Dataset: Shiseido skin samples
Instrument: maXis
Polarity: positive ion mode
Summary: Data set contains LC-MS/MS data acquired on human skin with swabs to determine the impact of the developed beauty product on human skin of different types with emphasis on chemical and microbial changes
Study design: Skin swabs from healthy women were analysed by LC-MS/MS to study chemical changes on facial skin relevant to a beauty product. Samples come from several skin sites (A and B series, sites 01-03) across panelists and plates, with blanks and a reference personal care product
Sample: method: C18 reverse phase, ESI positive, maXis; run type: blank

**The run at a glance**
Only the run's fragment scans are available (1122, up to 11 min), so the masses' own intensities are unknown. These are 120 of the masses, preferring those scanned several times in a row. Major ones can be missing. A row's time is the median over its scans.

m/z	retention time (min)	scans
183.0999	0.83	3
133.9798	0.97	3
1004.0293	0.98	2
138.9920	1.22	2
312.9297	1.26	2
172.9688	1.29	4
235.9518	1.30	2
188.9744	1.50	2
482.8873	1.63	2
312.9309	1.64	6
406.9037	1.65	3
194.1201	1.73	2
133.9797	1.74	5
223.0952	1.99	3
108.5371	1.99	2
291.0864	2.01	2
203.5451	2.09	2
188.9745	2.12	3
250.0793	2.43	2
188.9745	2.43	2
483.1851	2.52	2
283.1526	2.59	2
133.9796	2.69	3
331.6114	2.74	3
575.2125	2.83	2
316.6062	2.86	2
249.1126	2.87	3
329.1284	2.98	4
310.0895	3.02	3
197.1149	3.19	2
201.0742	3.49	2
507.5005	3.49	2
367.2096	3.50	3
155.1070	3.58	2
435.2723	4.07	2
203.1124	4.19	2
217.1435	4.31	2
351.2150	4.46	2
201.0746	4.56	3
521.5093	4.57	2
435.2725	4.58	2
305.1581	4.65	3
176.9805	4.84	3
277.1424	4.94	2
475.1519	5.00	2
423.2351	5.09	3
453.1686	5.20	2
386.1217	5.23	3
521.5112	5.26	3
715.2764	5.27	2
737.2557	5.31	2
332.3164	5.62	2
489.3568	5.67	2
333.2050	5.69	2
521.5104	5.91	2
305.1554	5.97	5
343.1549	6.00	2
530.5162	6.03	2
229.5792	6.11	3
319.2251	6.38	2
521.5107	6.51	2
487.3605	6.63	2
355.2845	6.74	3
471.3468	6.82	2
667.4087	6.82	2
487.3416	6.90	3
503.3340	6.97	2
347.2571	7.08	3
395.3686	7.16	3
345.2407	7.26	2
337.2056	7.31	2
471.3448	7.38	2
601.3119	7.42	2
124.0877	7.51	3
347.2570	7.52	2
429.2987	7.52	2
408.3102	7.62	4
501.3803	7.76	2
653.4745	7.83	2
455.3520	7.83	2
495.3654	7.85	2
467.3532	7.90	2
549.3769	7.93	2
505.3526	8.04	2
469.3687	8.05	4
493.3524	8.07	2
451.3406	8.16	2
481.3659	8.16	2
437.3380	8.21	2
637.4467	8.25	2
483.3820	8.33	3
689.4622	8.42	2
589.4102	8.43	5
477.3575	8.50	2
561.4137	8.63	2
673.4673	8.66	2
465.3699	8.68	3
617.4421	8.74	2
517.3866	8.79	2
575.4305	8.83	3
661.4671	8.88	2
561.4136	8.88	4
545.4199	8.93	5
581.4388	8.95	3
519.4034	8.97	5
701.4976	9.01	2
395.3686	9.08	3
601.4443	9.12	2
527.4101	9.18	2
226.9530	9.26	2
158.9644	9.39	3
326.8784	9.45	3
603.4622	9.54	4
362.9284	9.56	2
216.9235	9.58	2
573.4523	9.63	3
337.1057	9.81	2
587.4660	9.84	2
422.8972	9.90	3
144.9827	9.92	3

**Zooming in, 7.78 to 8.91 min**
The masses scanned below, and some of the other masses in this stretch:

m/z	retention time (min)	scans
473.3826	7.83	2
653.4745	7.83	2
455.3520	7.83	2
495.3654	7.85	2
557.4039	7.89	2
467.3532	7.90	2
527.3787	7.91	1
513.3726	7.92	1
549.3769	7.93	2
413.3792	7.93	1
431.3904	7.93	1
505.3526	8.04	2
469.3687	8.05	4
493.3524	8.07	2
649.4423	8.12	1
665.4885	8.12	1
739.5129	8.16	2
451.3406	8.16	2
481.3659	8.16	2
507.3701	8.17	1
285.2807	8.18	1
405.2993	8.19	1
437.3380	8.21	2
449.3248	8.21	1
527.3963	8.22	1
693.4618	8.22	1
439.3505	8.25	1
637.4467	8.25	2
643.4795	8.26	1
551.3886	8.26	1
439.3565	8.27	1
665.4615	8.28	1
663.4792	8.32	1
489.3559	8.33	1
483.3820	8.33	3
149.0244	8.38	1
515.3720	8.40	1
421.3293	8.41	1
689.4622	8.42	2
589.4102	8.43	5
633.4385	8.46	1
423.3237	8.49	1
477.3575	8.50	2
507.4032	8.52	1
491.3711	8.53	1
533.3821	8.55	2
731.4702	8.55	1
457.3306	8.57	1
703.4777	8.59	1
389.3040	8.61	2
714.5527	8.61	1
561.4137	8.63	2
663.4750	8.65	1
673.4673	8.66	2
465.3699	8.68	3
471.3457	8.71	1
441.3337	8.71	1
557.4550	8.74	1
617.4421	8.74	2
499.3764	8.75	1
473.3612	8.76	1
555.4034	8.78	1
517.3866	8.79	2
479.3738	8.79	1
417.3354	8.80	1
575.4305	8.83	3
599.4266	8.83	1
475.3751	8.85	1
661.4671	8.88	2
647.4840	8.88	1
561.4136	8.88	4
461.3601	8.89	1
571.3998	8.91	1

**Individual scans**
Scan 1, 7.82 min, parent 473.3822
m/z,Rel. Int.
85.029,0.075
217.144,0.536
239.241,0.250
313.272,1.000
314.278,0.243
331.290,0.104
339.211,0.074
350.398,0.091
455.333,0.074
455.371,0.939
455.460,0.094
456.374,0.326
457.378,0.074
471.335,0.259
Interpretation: Best ion formula, uncertain: C27H53O6+.
Peaks:
  m/z 85.029 C4H5O2+
  m/z 217.144 C11H21O4+
  m/z 313.272 C19H37O3+
  m/z 455.371 C27H51O5+ loss of H2O

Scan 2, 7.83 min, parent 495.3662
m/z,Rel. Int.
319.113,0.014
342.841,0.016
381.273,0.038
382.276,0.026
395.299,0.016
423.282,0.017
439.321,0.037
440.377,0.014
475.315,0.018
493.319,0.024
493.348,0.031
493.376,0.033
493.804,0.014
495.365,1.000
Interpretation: Composition C27H52NaO6+; not identified further. This ion alone may not settle the call.

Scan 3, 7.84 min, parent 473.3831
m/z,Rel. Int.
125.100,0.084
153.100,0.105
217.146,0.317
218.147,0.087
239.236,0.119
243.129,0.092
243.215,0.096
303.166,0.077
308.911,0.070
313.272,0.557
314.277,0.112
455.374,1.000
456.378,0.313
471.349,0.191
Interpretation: Best ion formula, uncertain: C27H53O6+.
Peaks:
  m/z 217.146 C11H21O4+
  m/z 239.236 C16H31O+
  m/z 313.272 C19H37O3+
  m/z 455.374 C27H51O5+ loss of H2O

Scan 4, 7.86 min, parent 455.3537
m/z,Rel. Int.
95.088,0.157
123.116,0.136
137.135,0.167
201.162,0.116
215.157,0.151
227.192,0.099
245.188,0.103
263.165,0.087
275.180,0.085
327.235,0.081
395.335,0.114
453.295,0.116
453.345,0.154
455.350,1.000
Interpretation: Best ion formula, uncertain: C30H47O3+.

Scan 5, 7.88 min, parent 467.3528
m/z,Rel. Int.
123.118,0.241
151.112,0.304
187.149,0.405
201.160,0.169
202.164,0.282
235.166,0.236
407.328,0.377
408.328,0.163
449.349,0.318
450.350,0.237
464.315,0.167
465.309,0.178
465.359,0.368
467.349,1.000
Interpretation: Best ion formula, uncertain: C31H47O3+.

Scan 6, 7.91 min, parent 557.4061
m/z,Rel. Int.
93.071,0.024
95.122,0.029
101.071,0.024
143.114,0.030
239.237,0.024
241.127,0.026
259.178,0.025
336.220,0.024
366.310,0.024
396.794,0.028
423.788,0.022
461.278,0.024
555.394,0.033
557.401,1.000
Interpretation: Best ion formula, uncertain: C29H58NaO8+. This ion alone may not settle the call.

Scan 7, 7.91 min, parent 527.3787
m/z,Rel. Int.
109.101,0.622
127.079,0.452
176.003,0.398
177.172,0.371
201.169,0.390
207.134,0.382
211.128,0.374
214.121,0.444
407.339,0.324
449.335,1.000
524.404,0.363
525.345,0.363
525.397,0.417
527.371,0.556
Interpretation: Best ion formula, uncertain: C33H51O5+. A better scan would help confirm this. Much of the strong signal is not assigned to this ion.

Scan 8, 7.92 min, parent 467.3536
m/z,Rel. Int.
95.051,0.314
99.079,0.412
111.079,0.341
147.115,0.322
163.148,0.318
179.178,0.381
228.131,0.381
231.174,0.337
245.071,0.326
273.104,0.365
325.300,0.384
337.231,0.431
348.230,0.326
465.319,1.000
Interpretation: Best ion formula, uncertain: C31H47O3+. A better scan would help confirm this. Much of the strong signal is not assigned to this ion.

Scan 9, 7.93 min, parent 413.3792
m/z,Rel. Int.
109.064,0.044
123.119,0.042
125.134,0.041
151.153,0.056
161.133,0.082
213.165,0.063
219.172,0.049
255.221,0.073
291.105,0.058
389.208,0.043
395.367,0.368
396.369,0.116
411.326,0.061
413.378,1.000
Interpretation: Best ion formula, uncertain: C29H49O+.
Peaks:
  m/z 109.064 C7H9O+
  m/z 123.119 C9H15+
  m/z 125.134 C9H17+
  m/z 161.133 C12H17+
  m/z 213.165 C16H21+
  m/z 219.172 C15H23O+
  m/z 395.367 C29H47+ loss of H2O
  m/z 413.378 C29H49O+ (precursor)
Chance of each structure for C29H48O [M+H]+:
  24-Methylenelophenol, C=C(CCC(C)C1CCC2C3=CCC4C(C)C(O)CCC4(C)C3CCC21C)C(C)C (0.31)
  4alpha-Methylfecosterol, C=C(CCC(C)C1CCC2C3=C(CCC21C)C1(C)CCC(O)C(C)C1CC3)C(C)C (0.07)
  not listed (0.62)

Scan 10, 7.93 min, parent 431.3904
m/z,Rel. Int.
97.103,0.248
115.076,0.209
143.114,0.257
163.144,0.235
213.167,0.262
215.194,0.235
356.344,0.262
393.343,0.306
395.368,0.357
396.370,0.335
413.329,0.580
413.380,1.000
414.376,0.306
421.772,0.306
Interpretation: Best ion formula, uncertain: C29H51O2+. Much of the strong signal is not assigned to this ion.

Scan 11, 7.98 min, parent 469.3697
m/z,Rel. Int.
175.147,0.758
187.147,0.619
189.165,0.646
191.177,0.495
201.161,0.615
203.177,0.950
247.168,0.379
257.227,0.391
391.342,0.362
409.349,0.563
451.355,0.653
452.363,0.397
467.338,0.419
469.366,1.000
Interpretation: Best ion formula, uncertain: C31H49O3+.
Peaks:
  m/z 175.147 C13H19+
  m/z 187.147 C14H19+
  m/z 189.165 C14H21+
  m/z 203.177 C15H23+
  m/z 247.168 C16H23O2+
  m/z 257.227 C19H29+
  m/z 409.349 C29H45O+ loss of C2H4O2
  m/z 451.355 C31H47O2+ loss of H2O
  m/z 469.366 C31H49O3+ (precursor)
Chance of each structure for C31H48O3 [M+H]+:
  methyl betulonate, C=C(C)C1CCC2(C(=O)OC)CCC3(C)C(CCC4C5(C)CCC(=O)C(C)(C)C5CCC43C)C12 (0.15)
  COC(=O)C12CCC(C)(C)CC1C1=CCC3C4(C)CC=CC(C)(C)C4CCC3(C)C1(C)CC2O (0.04)
  not listed (0.81)

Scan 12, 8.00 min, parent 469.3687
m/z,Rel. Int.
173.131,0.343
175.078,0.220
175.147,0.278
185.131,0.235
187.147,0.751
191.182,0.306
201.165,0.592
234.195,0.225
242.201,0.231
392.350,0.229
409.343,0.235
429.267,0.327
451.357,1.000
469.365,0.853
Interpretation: Best ion formula, uncertain: C31H49O3+.
Peaks:
  m/z 173.131 C13H17+
  m/z 175.078 C11H11O2+
  m/z 175.147 C13H19+
  m/z 185.131 C14H17+
  m/z 187.147 C14H19+
  m/z 201.165 C15H21+
  m/z 409.343 C29H45O+ loss of C2H4O2
  m/z 451.357 C31H47O2+ loss of H2O
  m/z 469.365 C31H49O3+ (precursor)

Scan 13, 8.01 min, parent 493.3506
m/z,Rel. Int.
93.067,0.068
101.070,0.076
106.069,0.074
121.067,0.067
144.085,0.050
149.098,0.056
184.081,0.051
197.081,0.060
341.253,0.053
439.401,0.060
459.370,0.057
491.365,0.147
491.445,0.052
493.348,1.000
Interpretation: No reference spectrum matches. Formula: undetermined. Small ions: 101.070 C4H9N2O+.

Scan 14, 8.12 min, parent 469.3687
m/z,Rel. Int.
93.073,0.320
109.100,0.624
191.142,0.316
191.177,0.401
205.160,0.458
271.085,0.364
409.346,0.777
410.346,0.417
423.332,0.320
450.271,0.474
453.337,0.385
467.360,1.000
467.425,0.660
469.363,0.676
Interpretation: Best ion formula, uncertain: C31H49O3+. A better scan would help confirm this.

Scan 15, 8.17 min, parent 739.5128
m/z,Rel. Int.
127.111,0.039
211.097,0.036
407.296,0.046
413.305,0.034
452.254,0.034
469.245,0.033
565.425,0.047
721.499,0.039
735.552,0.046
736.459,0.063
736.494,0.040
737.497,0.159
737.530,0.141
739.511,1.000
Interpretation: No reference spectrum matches. Formula: undetermined. Neutral losses: H2O to 721.499.

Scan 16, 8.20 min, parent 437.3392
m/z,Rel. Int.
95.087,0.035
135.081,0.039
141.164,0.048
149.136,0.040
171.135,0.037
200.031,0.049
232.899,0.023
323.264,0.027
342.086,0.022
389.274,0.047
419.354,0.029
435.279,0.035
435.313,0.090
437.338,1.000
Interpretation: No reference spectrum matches. Formula: undetermined. Small ions: 141.164 C10H21+, 95.087 C7H11+.

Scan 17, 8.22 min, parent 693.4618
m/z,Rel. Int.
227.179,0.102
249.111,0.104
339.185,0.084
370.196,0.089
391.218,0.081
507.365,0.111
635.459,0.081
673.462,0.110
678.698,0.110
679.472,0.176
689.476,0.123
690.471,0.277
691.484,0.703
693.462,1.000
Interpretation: Best ion formula, uncertain: C37H66NaO10+. This ion alone may not settle the call.

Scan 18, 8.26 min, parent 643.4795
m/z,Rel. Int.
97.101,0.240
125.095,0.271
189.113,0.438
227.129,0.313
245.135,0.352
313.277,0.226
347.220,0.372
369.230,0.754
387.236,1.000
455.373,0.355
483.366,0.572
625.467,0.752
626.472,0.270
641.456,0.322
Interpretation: Best ion formula, uncertain: C36H67O9+.
Peaks:
  m/z 97.101 C7H13+
  m/z 125.095 C8H13O+
  m/z 189.113 C9H17O4+
  m/z 227.129 C12H19O4+
  m/z 245.135 C19H17+
  m/z 313.277 C19H37O3+
  m/z 347.220 C21H31O4+
  m/z 369.230 C20H33O6+
  m/z 387.236 C20H35O7+
  m/z 455.373 C27H51O5+
  m/z 483.366 C28H51O6+
  m/z 625.467 C36H65O8+ loss of H2O

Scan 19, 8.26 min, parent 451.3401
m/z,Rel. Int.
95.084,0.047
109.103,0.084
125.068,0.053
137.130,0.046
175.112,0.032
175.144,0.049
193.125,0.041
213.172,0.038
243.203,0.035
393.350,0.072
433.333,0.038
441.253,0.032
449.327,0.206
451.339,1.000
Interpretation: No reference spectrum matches. Formula: undetermined. Neutral losses: H2O to 433.333. Small ions: 109.103 C8H13+.

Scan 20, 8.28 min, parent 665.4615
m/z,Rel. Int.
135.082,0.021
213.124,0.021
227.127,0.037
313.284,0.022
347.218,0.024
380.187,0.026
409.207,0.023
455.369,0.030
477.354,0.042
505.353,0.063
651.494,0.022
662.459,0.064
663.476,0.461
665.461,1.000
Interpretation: Best ion formula, uncertain: C36H66NaO9+. This ion alone may not settle the call.

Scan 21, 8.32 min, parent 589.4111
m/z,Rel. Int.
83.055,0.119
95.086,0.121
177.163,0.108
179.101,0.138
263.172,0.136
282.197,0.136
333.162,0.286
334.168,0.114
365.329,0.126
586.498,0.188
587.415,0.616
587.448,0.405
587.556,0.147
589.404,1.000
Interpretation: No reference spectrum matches. Formula: undetermined. Small ions: 95.086 C7H11+.

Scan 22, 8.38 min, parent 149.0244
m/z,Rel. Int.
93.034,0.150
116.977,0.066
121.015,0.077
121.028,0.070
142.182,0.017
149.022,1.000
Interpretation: Composition C8H5O3+; not identified further.
Peaks:
  m/z 93.034 C6H5O+ loss of C2O2
  m/z 121.028 C7H5O2+ loss of CO
  m/z 149.022 C8H5O3+ (precursor)

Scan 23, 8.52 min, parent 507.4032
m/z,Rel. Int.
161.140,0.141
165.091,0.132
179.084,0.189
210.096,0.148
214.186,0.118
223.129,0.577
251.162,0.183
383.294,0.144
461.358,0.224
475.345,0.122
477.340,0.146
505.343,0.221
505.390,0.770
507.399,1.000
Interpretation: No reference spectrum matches. Formula: undetermined. Neutral losses: C2H6O to 461.358. Small ions: 161.140 C6H17N4O+.

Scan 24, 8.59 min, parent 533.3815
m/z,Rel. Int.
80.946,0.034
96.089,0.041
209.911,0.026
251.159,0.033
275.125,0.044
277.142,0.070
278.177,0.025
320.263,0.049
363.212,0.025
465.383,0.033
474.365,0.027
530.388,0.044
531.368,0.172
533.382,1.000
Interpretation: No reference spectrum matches. Ranked ion formulas (unconfirmed): C27H53N2O8+, score 0.36.

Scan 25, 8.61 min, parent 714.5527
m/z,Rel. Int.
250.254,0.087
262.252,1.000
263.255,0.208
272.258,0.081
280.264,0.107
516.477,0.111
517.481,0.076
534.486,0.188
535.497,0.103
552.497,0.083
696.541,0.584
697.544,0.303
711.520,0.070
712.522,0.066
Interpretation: A weak lead: HexCer 34:2;O3, C40H75NO9, [M+H]+.
Peaks:
  m/z 250.254 C17H32N+
  m/z 262.252 C18H32N+
  m/z 272.258 C16H34NO2+
  m/z 280.264 C18H34NO+
  m/z 516.477 C34H62NO2+
  m/z 534.486 C34H64NO3+
  m/z 552.497 C34H66NO4+
  m/z 696.541 C40H74NO8+ loss of H2O

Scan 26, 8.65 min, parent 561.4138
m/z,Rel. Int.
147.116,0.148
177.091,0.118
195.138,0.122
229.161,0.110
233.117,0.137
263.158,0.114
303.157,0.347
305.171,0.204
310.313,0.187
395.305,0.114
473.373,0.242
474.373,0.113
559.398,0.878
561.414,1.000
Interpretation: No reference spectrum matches. Ranked ion formulas (unconfirmed): C29H57N2O8+, score 0.09.

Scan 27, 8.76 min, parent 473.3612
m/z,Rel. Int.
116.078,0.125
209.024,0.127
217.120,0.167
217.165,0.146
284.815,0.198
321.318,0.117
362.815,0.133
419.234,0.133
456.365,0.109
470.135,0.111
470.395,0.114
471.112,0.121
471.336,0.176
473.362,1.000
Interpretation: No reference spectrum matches. Formula: undetermined.

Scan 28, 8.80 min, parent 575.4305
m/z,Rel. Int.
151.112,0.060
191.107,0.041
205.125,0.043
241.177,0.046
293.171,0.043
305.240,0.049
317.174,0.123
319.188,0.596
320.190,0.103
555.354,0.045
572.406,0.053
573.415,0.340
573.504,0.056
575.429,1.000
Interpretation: Best ion formula, uncertain: C35H59O6+.
Peaks:
  m/z 151.112 C10H15O+
  m/z 191.107 C12H15O2+
  m/z 317.174 C19H25O4+
  m/z 319.188 C19H27O4+
  m/z 575.429 C35H59O6+ (precursor)

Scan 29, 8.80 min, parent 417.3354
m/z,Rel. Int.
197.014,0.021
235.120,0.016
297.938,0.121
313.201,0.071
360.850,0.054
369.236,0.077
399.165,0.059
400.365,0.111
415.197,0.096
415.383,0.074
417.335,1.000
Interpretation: Best ion formula, uncertain: C27H45O3+. A better scan would help confirm this.

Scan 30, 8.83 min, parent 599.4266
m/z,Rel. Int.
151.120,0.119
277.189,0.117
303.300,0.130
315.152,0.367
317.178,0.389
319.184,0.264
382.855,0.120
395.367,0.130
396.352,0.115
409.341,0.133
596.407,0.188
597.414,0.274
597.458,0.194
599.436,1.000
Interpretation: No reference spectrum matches. Ranked ion formulas (unconfirmed): C32H59N2O8+, score 0.20. Neutral losses: C8H13NO5 to 396.352.

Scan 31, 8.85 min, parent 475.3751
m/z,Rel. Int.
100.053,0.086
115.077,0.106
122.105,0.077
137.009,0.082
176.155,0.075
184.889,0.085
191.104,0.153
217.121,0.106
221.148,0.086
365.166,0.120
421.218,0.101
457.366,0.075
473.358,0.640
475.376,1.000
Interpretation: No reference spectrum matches. Ranked ion formulas (unconfirmed): C25H51N2O6+, score 0.41. Neutral losses: H2O to 457.366.

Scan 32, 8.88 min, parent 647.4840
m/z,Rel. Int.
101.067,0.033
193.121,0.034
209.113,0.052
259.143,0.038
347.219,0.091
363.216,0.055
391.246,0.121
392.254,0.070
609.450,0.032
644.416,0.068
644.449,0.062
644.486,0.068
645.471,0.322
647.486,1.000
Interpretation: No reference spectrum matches. Ranked ion formulas (unconfirmed): C37H68NaO7+, score 0.08.

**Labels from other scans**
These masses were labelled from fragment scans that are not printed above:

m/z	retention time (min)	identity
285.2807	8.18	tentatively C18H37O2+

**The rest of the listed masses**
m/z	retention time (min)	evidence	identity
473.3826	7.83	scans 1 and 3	tentatively C27H53O6+
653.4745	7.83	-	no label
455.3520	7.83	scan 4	tentatively C30H47O3+
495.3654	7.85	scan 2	probably C27H52NaO6+
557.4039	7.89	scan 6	tentatively C29H58NaO8+
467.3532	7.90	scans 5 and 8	tentatively C31H47O3+
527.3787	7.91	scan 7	tentatively C33H51O5+ (the spectrum may be mixed)
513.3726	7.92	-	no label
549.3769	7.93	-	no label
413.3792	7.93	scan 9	tentatively C29H49O+
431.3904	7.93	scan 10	tentatively C29H51O2+ (the spectrum may be mixed)
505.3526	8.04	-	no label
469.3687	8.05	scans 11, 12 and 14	tentatively C31H49O3+
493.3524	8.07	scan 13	no label
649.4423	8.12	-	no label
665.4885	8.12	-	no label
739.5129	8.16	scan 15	no label
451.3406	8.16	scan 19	no label
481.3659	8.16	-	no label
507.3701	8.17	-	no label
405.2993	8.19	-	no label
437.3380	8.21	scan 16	no label
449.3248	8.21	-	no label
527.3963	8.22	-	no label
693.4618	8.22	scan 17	tentatively C37H66NaO10+
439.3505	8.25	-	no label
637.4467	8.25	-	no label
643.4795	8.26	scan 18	tentatively C36H67O9+
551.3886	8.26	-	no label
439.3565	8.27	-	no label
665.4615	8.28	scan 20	tentatively C36H66NaO9+
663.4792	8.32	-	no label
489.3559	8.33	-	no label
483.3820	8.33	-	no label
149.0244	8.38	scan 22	C8H5O3+
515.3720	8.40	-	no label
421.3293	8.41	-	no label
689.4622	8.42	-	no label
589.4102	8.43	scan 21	no label
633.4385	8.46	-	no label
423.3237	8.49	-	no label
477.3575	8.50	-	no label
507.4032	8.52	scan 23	no label
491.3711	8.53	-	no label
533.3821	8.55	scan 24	no label
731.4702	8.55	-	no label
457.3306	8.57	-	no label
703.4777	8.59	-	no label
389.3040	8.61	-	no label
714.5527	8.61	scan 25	tentatively HexCer 34:2;O3, C40H75NO9 [M+H]+
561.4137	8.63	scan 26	no label
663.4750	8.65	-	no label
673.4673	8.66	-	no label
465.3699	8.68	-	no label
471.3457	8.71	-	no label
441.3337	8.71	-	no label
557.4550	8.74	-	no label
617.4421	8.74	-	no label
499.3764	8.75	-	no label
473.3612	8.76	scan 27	no label
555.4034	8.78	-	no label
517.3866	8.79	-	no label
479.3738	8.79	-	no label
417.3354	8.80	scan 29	tentatively C27H45O3+
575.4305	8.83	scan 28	tentatively C35H59O6+
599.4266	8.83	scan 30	no label
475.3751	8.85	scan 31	no label
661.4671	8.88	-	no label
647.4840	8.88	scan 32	no label
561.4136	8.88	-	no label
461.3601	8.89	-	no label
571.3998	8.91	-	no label